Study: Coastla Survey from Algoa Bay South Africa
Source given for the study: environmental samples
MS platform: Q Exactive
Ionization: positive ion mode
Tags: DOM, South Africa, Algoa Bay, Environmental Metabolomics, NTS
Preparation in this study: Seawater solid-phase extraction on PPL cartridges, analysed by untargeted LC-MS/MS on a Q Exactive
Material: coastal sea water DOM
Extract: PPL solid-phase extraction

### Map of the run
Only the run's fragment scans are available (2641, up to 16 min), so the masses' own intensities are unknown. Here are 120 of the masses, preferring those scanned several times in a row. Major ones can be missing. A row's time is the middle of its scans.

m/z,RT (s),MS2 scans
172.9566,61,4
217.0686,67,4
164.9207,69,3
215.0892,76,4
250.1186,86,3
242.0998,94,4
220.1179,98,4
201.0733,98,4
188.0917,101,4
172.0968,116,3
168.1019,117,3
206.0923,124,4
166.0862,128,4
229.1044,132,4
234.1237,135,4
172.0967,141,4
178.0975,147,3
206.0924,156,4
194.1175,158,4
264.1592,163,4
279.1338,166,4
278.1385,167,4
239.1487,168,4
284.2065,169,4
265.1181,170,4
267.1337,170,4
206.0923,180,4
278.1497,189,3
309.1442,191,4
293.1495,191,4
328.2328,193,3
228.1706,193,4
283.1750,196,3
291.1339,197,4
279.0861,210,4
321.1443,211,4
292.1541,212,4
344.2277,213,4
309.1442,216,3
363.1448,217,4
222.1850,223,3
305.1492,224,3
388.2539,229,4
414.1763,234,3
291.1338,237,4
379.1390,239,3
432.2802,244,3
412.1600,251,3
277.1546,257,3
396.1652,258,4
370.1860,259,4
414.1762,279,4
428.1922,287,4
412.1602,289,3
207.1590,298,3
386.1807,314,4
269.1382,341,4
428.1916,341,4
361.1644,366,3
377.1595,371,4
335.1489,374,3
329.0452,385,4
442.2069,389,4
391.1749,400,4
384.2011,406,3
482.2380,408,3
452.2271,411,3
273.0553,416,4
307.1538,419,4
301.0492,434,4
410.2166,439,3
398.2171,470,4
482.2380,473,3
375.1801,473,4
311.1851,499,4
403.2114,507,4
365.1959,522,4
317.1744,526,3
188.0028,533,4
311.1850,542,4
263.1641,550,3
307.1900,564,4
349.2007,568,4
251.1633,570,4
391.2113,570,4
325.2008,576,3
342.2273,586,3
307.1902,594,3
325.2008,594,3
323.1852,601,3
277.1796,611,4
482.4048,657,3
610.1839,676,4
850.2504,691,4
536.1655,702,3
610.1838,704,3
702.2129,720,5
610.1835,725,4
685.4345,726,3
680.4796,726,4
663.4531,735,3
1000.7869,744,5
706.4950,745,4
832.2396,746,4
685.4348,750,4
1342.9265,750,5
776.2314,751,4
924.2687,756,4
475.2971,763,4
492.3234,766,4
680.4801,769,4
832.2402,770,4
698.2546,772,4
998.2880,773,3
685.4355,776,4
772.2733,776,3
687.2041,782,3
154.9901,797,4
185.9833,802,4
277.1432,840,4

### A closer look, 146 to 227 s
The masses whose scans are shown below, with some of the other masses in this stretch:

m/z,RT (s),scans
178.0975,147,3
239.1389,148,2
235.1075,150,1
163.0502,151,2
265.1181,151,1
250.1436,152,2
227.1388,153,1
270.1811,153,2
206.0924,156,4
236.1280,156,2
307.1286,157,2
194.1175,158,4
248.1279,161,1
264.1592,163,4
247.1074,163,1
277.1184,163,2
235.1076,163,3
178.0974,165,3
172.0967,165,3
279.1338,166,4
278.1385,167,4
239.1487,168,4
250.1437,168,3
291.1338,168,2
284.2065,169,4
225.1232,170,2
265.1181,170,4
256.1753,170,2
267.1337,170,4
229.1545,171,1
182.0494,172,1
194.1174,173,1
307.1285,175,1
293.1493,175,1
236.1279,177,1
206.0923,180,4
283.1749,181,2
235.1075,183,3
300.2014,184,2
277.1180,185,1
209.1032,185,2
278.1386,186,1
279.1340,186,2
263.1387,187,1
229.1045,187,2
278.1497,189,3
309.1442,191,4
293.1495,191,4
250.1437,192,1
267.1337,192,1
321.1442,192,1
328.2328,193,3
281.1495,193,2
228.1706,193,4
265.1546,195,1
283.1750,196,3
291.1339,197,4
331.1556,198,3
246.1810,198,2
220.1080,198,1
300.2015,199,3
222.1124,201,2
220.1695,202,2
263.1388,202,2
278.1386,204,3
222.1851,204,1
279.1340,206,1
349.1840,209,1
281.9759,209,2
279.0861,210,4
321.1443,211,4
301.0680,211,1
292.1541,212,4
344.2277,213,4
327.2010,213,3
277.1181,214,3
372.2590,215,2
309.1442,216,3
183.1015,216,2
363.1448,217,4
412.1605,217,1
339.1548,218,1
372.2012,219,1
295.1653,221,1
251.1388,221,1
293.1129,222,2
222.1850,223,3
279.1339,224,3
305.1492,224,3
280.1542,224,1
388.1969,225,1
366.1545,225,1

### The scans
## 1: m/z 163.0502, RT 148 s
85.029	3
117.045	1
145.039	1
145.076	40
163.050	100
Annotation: Likely formula C8H6N2O2 ([M+H]+, ion C8H7N2O2+).

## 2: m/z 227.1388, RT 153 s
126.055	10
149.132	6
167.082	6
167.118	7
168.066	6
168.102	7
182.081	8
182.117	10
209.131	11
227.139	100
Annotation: Likely formula C11H18N2O3 ([M+H]+, ion C11H19N2O3+).
Annotated peaks: 227.139: precursor; 182.117: C10H16NO2+ loss of CH3NO; 182.081: C9H12NO3+ loss of C2H7N; 168.102: C9H14NO2+ loss of C2H5NO; 168.066: C8H10NO3+ loss of C3H9N; 167.118: C9H15N2O+ loss of C2H4O2; 167.082: C8H11N2O2+ loss of C3H8O; 126.055: C6H8NO2+ loss of C5H11NO

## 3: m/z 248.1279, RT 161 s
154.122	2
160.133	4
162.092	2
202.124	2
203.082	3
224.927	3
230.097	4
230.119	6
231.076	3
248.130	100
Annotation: The ion is C14H18NO3+.
Annotated peaks: 248.130: precursor; 162.092: C10H12NO+ loss of C4H6O2

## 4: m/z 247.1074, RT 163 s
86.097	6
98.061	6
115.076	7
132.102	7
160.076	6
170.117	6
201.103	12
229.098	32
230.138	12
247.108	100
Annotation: Likely formula C13H14N2O3 ([M+H]+, ion C13H15N2O3+).
Annotated peaks: 247.108: precursor; 229.098: C13H13N2O2+ loss of H2O; 201.103: C12H13N2O+ loss of CH2O2; 160.076: C10H10NO+ loss of C3H5NO2; 115.076: C6H11O2+ loss of C7H4N2O; 98.061: C5H8NO+ loss of C8H7NO2

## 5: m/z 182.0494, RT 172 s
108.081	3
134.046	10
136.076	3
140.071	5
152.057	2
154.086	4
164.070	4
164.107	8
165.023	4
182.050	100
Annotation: Ion formula probably C6H8N5S+. This spectrum alone may not be enough to confirm it.

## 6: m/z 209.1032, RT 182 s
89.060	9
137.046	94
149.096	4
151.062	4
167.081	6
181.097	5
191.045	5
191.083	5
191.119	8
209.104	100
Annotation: Ion formula probably C9H13N4O2+.
Annotated peaks: 209.104: precursor; 167.081: C8H11N2O2+ loss of CH2N2; 137.046: C5H5N4O+ loss of C4H8O

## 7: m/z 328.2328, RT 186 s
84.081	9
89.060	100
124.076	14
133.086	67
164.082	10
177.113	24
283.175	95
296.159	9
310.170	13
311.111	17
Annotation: Tentatively CCOCCOCCOCCOCCOCCOCCO (C14H30O7, [M+NH4]+). Class: Organooxygen compounds.
Annotated peaks: 283.175: C12H27O7+ loss of C2H7N; 177.113: C8H17O4+; 89.060: C4H9O2+
Chance of each structure for C14H30O7 [M+NH4]+: CCOCCOCCOCCOCCOCCOCCO (0.56); other (0.44)

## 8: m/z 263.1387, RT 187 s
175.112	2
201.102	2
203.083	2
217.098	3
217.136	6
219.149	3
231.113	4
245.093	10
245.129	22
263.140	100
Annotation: Ion formula probably C14H19N2O3+.
Annotated peaks: 263.140: precursor; 245.129: C14H17N2O2+ loss of H2O; 231.113: C13H15N2O2+ loss of CH4O; 219.149: C13H19N2O+ loss of CO2; 217.098: C12H13N2O2+ loss of C2H6O; 203.083: C11H11N2O2+ loss of C3H8O; 201.102: C12H13N2O+ loss of C2H6O2; 175.112: C12H15O+ loss of C2H4N2O2

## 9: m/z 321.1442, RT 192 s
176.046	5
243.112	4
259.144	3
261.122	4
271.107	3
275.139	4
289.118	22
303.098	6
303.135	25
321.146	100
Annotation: The ion is C16H21N2O5+.

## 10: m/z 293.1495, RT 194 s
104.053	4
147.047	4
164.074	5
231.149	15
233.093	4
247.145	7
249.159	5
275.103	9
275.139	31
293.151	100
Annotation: The ion is C15H21N2O4+. This scan alone may not settle the call.
Annotated peaks: 293.151: precursor; 275.139: C15H19N2O3+ loss of H2O; 249.159: C14H21N2O2+ loss of CO2; 247.145: C14H19N2O2+ loss of CH2O2; 231.149: C14H19N2O+ loss of CH2O3

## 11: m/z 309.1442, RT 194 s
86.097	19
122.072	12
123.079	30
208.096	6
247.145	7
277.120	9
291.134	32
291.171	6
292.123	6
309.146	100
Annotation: The ion is C15H21N2O5+.

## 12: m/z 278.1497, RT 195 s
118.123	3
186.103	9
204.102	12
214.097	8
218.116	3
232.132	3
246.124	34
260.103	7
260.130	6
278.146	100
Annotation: Neutral losses: CH4O to 246.124. Formula candidates: C14H20N3O3+, score 0.86. Top candidate: [M+H]+ of C14H19N3O3. Assuming C14H20N3O3+: assigned product ions: 246.124 C13H16N3O2+, 214.097 C12H12N3O+, 204.102 C12H14NO2+, 186.103 C11H12N3+, 118.123 C6H16NO+. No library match.

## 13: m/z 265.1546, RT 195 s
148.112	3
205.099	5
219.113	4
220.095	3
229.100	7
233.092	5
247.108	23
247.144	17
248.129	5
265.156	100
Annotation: The ion is C14H21N2O3+. This scan alone may not settle the call.

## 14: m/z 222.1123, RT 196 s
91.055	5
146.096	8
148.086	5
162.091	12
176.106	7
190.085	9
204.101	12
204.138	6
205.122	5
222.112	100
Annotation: Likely formula C12H15NO3 ([M+H]+, ion C12H16NO3+).
Annotated peaks: 222.112: precursor; 176.106: C11H14NO+ loss of CH2O2; 162.091: C10H12NO+ loss of C2H4O2; 146.096: C10H12N+ loss of C2H4O3; 91.055: C7H7+ loss of C5H9NO3

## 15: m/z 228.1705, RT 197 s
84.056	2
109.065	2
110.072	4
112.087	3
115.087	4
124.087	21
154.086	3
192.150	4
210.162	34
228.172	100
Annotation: The ion is C11H22N3O2+.

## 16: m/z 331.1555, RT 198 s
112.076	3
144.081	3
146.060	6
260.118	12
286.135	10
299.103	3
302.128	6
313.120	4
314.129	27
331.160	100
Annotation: Neutral losses: NH3 to 314.129, CH3NO to 286.135. Formula candidates: C20H19N4O+, score 0.83. Top candidate: [M+H]+ of C20H18N4O. Assuming C20H19N4O+: fragment formulas: 314.129 C20H16N3O+, 302.128 C19H16N3O+, 286.135 C19H16N3+, 260.118 C17H14N3+, 146.060 C9H8NO+, 144.081 C10H10N+, 112.076 C6H10NO+. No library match.

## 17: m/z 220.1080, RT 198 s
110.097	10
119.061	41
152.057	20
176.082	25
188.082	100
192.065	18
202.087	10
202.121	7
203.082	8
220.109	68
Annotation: Ion formula probably C11H14N3O2+.
Annotated peaks: 220.109: precursor; 203.082: C11H11N2O2+ loss of NH3; 188.082: C10H10N3O+ loss of CH4O; 176.082: C9H10N3O+ loss of C2H4O; 119.061: C7H7N2+ loss of C4H7NO2; 110.097: C7H12N+ loss of C4H2N2O2

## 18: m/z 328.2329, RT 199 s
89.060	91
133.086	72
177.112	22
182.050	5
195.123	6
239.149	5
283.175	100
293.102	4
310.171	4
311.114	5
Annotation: Tentatively CCOCCOCCOCCOCCOCCOCCO (C14H30O7, [M+NH4]+). Class: Organooxygen compounds.
Annotated peaks: 283.175: C12H27O7+ loss of C2H7N; 239.149: C10H23O6+ loss of C4H11NO; 195.123: C8H19O5+ loss of C6H15NO2; 177.112: C8H17O4+; 89.060: C4H9O2+
Chance of each structure for C14H30O7 [M+NH4]+: CCOCCOCCOCCOCCOCCOCCO (0.61); other (0.39)

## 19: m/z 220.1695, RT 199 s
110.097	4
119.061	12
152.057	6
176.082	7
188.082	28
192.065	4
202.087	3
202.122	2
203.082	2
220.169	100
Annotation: Ion formula probably C14H22NO+.

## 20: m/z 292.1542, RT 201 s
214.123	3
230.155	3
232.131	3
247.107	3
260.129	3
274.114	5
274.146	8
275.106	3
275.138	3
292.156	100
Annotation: Neutral losses: CH4O to 260.129. Formula: undetermined. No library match.

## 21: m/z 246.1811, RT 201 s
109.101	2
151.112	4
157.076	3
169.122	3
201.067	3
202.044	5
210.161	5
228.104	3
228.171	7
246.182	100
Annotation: Ion formula probably C11H24N3O3+. This ion alone may not settle the call.
Annotated peaks: 246.182: precursor; 228.171: C11H22N3O2+ loss of H2O; 210.161: C11H20N3O+ loss of 2 H2O; 169.122: C10H17O2+ loss of CH7N3O; 151.112: C10H15O+; 109.101: C8H13+ loss of C3H11N3O3

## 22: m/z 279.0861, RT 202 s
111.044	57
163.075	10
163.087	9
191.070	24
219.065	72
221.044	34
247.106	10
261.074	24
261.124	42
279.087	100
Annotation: Likely formula C14H14O6 ([M+H]+, ion C14H15O6+). This scan alone may not settle the call.
Annotated peaks: 279.087: precursor; 221.044: C11H9O5+ loss of C3H6O; 219.065: C12H11O4+ loss of C2H4O2; 191.070: C11H11O3+ loss of C3H4O3; 163.075: C10H11O2+ loss of C4H4O4; 111.044: C6H7O2+ loss of C8H8O4

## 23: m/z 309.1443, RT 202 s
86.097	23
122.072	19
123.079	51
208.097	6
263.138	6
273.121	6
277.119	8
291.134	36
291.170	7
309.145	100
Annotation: The ion is C15H21N2O5+.

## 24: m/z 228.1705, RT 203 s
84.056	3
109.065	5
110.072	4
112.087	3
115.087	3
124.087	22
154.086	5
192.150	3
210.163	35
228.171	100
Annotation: The ion is C11H22N3O2+.
Annotated peaks: 228.171: precursor; 192.150: C11H18N3+ loss of 2 H2O; 154.086: C8H12NO2+ loss of C3H10N2; 124.087: C6H10N3+ loss of C5H12O2; 115.087: C5H11N2O+ loss of C6H11NO; 112.087: C5H10N3+ loss of C6H12O2; 110.072: C5H8N3+ loss of C6H14O2; 109.065: C7H9O+ loss of C4H13N3O; 84.056: C3H6N3+ loss of C8H16O2

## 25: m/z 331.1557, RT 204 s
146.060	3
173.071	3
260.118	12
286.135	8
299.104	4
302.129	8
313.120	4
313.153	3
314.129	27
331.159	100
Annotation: Neutral losses: NH3 to 314.129, CH3NO to 286.135. Formula candidates: C20H19N4O+, score 0.68. Top candidate: [M+H]+ of C20H18N4O. Assuming C20H19N4O+: assigned product ions: 314.129 C20H16N3O+, 302.129 C19H16N3O+, 286.135 C19H16N3+, 260.118 C17H14N3+, 173.071 C10H9N2O+, 146.060 C9H8NO+. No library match.

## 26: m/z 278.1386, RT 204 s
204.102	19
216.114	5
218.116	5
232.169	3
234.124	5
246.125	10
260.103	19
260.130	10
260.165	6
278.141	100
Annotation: Formula: undetermined. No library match.

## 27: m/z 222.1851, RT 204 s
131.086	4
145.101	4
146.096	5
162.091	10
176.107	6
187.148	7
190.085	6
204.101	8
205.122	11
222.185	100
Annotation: The ion is C14H24NO+.

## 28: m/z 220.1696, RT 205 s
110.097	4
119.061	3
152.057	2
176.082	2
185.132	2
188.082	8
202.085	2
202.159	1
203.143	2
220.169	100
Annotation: Ion formula probably C14H22NO+.

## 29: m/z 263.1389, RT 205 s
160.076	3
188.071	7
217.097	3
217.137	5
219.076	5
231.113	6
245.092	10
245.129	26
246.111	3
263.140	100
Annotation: Tentatively CC(CC(=O)O)NCCc1c[nH]c2ccc(O)cc12 or a related isomer (C14H18N2O3, [M+H]+).
Annotated peaks: 263.140: precursor; 245.129: C14H17N2O2+ loss of H2O; 231.113: C13H15N2O2+ loss of CH4O; 219.076: C11H11N2O3+ loss of C3H8; 217.097: C12H13N2O2+ loss of C2H6O; 188.071: C11H10NO2+ loss of C3H9NO; 160.076: C10H10NO+ loss of C4H9NO2
Chance of each structure for C14H18N2O3 [M+H]+: CC(CC(=O)O)NCCc1c[nH]c2ccc(O)cc12 (0.08); CCC(NCCc1c[nH]c2ccc(O)cc12)C(=O)O (0.04); other (0.88)

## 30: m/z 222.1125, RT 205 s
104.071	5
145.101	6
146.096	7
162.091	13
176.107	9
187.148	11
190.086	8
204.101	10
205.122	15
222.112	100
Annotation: Likely formula C12H15NO3 ([M+H]+, ion C12H16NO3+).
Annotated peaks: 222.112: precursor; 190.086: C11H12NO2+ loss of CH4O; 176.107: C11H14NO+ loss of CH2O2; 162.091: C10H12NO+ loss of C2H4O2; 146.096: C10H12N+ loss of C2H4O3; 104.071: C4H10NO2+ loss of C8H6O

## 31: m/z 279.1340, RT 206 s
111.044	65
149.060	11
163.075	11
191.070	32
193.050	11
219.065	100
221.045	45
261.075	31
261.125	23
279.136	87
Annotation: Neutral losses: H2O to 261.125. Small ions: 111.044 C6H7O2+. Formula: undetermined. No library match.

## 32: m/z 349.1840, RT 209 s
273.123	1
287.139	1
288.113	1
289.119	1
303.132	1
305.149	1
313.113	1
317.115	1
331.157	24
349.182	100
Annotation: Ion formula probably C14H30NaO8+. This ion alone may not settle the call.

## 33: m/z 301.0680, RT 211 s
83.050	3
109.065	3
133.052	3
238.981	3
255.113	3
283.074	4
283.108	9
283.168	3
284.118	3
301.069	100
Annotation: Elutes with scan 22, and together they fit one molecule, C14H14O6, as [M+H]+ there and [M+Na]+ here. Without that clue: Small ions: 109.065 C7H9O+. Formula: undetermined. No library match.

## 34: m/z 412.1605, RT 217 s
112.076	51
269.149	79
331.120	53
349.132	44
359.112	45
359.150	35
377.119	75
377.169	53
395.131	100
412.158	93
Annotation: The ion is C19H26NO9+. This scan alone may not settle the call.

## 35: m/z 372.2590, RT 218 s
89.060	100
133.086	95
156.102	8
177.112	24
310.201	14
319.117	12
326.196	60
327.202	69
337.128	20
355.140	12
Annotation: Likely formula C16H34O8 ([M+NH4]+, ion C16H38NO8+). This scan alone may not settle the call.
Annotated peaks: 327.202: C14H31O8+ loss of C2H7N; 177.112: C8H17O4+; 156.102: C8H14NO2+; 89.060: C4H9O2+
Chance of each structure for C16H34O8 [M+NH4]+: CCOCCOCCOCCOCCOCCOCCOCCO (0.16); other (0.84)

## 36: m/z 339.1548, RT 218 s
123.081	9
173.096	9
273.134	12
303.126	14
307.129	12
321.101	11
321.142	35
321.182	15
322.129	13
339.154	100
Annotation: Ion formula probably C16H23N2O6+.
Annotated peaks: 339.154: precursor; 322.129: C16H20NO6+ loss of NH3; 307.129: C15H19N2O5+ loss of CH4O; 273.134: C13H21O6+ loss of C3H2N2

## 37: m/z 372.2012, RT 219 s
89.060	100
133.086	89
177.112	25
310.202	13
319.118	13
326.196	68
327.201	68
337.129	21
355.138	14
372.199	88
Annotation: Neutral losses: CH2O2 to 326.196. Formula: undetermined. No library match.

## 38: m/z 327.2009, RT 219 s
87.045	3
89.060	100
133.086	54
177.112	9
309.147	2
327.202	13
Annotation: Tentatively heptaethylene glycol, OCCOCCOCCOCCOCCOCCOCCO or a related isomer (C14H30O8, [M+H]+).
Annotated peaks: 327.202: precursor; 177.112: C8H17O4+ loss of C6H14O4; 89.060: C4H9O2+
Chance of each structure for C14H30O8 [M+H]+: heptaethylene glycol, OCCOCCOCCOCCOCCOCCOCCO (0.14); other (0.86)

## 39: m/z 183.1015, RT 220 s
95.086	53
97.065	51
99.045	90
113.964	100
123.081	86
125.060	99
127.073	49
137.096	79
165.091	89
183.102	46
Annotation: Likely formula C10H14O3 ([M+H]+, ion C10H15O3+).
Annotated peaks: 183.102: precursor; 165.091: C10H13O2+ loss of H2O; 137.096: C9H13O+ loss of CH2O2; 125.060: C7H9O2+ loss of C3H6O; 99.045: C5H7O2+ loss of C5H8O; 97.065: C6H9O+ loss of C4H6O2; 95.086: C7H11+ loss of C3H4O3

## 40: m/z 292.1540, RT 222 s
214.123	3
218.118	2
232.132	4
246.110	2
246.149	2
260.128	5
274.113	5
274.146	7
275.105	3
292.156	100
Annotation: Likely formula C16H21NO4 ([M+H]+, ion C16H22NO4+).
Annotated peaks: 292.156: precursor; 260.128: C15H18NO3+ loss of CH4O; 246.149: C15H20NO2+ loss of CH2O2; 232.132: C14H18NO2+ loss of C2H4O2; 218.118: C13H16NO2+ loss of C3H6O2; 214.123: C14H16NO+ loss of C2H6O3

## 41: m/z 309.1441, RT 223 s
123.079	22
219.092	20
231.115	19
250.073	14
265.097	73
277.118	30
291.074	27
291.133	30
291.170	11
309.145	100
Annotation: The ion is C15H21N2O5+. This scan alone may not settle the call.

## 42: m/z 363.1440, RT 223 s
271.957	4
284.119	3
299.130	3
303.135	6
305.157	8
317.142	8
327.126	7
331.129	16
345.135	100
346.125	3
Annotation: Formula candidates: C20H19N4O3+, score 0.12. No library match.

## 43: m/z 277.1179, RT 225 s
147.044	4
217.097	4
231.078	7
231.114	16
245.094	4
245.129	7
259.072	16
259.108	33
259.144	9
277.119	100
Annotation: The ion is C14H17N2O4+.

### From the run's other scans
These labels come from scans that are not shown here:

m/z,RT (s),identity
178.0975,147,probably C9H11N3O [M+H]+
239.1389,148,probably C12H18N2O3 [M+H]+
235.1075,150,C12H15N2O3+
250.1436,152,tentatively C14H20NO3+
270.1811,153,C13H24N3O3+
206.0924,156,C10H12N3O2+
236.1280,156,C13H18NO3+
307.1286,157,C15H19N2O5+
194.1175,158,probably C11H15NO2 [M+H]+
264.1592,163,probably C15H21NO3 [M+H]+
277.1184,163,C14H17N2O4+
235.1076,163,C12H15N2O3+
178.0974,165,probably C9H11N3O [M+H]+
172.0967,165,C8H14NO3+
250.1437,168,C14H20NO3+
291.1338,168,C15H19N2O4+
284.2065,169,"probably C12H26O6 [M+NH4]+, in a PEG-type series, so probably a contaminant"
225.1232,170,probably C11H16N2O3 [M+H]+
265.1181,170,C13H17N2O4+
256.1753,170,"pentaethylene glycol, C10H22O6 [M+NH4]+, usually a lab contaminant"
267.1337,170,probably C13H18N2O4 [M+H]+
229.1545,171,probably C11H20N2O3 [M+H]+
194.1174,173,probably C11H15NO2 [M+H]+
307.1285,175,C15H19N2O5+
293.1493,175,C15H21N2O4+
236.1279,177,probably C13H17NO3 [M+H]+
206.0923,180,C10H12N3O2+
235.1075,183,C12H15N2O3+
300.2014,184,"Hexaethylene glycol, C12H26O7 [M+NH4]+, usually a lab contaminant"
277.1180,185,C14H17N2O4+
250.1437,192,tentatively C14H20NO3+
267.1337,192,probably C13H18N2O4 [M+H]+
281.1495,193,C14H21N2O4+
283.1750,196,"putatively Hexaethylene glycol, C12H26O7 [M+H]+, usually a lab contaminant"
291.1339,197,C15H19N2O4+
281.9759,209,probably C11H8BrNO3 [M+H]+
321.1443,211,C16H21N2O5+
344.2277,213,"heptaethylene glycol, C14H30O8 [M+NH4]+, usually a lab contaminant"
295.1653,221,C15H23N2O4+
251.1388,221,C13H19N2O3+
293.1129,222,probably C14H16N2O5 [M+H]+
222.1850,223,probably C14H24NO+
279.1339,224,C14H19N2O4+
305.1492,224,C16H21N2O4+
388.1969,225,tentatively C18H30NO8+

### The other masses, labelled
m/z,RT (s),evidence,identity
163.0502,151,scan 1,probably C8H6N2O2 [M+H]+
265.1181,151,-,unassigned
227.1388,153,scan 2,probably C11H18N2O3 [M+H]+
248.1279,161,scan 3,C14H18NO3+
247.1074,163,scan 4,probably C13H14N2O3 [M+H]+
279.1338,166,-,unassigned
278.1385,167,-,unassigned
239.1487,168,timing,"probably [M+H]+ of the molecule that gives 256.1753 (pentaethylene glycol), usually a lab contaminant"
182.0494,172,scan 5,tentatively C6H8N5S+
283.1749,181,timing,"probably [M+H]+ of the molecule that gives 300.2014 (Hexaethylene glycol), usually a lab contaminant"
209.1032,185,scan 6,tentatively C9H13N4O2+
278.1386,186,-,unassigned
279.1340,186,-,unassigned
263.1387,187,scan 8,tentatively C14H19N2O3+
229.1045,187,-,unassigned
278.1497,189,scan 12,unassigned
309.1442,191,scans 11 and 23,probably C15H21N2O5+
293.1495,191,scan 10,probably C15H21N2O4+
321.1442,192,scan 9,probably C16H21N2O5+
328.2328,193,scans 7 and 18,"tentatively CCOCCOCCOCCOCCOCCOCCO, C14H30O7 [M+NH4]+, usually a lab contaminant"
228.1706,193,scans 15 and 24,probably C11H22N3O2+
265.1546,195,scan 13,probably C14H21N2O3+
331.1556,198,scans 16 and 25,unassigned
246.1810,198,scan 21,tentatively C11H24N3O3+
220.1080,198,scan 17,tentatively C11H14N3O2+
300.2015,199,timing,"probably [M+NH4]+ of the molecule that gives 283.1750 (putatively Hexaethylene glycol), usually a lab contaminant"
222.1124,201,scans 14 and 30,probably C12H15NO3 [M+H]+
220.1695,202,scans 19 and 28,tentatively C14H22NO+
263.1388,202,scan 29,"tentatively CC(CC(=O)O)NCCc1c[nH]c2ccc(O)cc12 or an isomer, C14H18N2O3 [M+H]+"
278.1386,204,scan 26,unassigned
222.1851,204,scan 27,probably C14H24NO+
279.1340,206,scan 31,unassigned
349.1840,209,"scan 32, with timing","probably [M+Na]+ of the molecule that gives 344.2277 (heptaethylene glycol), usually a lab contaminant"
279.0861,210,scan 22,probably C14H14O6 [M+H]+
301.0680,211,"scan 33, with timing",probably [M+Na]+ of the molecule that gives 279.0861 (C14H14O6)
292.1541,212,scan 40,probably C16H21NO4 [M+H]+
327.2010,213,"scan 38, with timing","probably [M+H]+ of the molecule that gives 344.2277 (heptaethylene glycol), usually a lab contaminant"
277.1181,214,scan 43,probably C14H17N2O4+
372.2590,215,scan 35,"probably C16H34O8 [M+NH4]+, in a PEG-type series, so probably a contaminant"
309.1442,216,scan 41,probably C15H21N2O5+
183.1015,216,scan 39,probably C10H14O3 [M+H]+
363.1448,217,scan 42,unassigned
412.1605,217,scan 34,probably C19H26NO9+
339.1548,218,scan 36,tentatively C16H23N2O6+
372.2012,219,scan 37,unassigned
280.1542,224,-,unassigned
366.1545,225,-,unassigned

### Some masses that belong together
- At 170 s, 2 masses probably come from one molecule, pentaethylene glycol (C10H22O6), usually a lab contaminant: 256.1753 [M+NH4]+ and 239.1487 [M+H]+.
- At 184 s, 2 masses probably come from one molecule, Hexaethylene glycol (C12H26O7), usually a lab contaminant: 300.2014 [M+NH4]+ and 283.1749 [M+H]+.
- At 196 s, 2 masses probably come from one molecule, putatively Hexaethylene glycol (C12H26O7), usually a lab contaminant: 283.1750 [M+H]+ and 300.2015 [M+NH4]+.
- At 210 s, 2 masses probably come from one molecule, C14H14O6: 279.0861 [M+H]+ and 301.0680 [M+Na]+.
- At 213 s, 3 masses probably come from one molecule, heptaethylene glycol (C14H30O8), usually a lab contaminant: 344.2277 [M+NH4]+, 327.2010 [M+H]+ and 349.1840 [M+Na]+.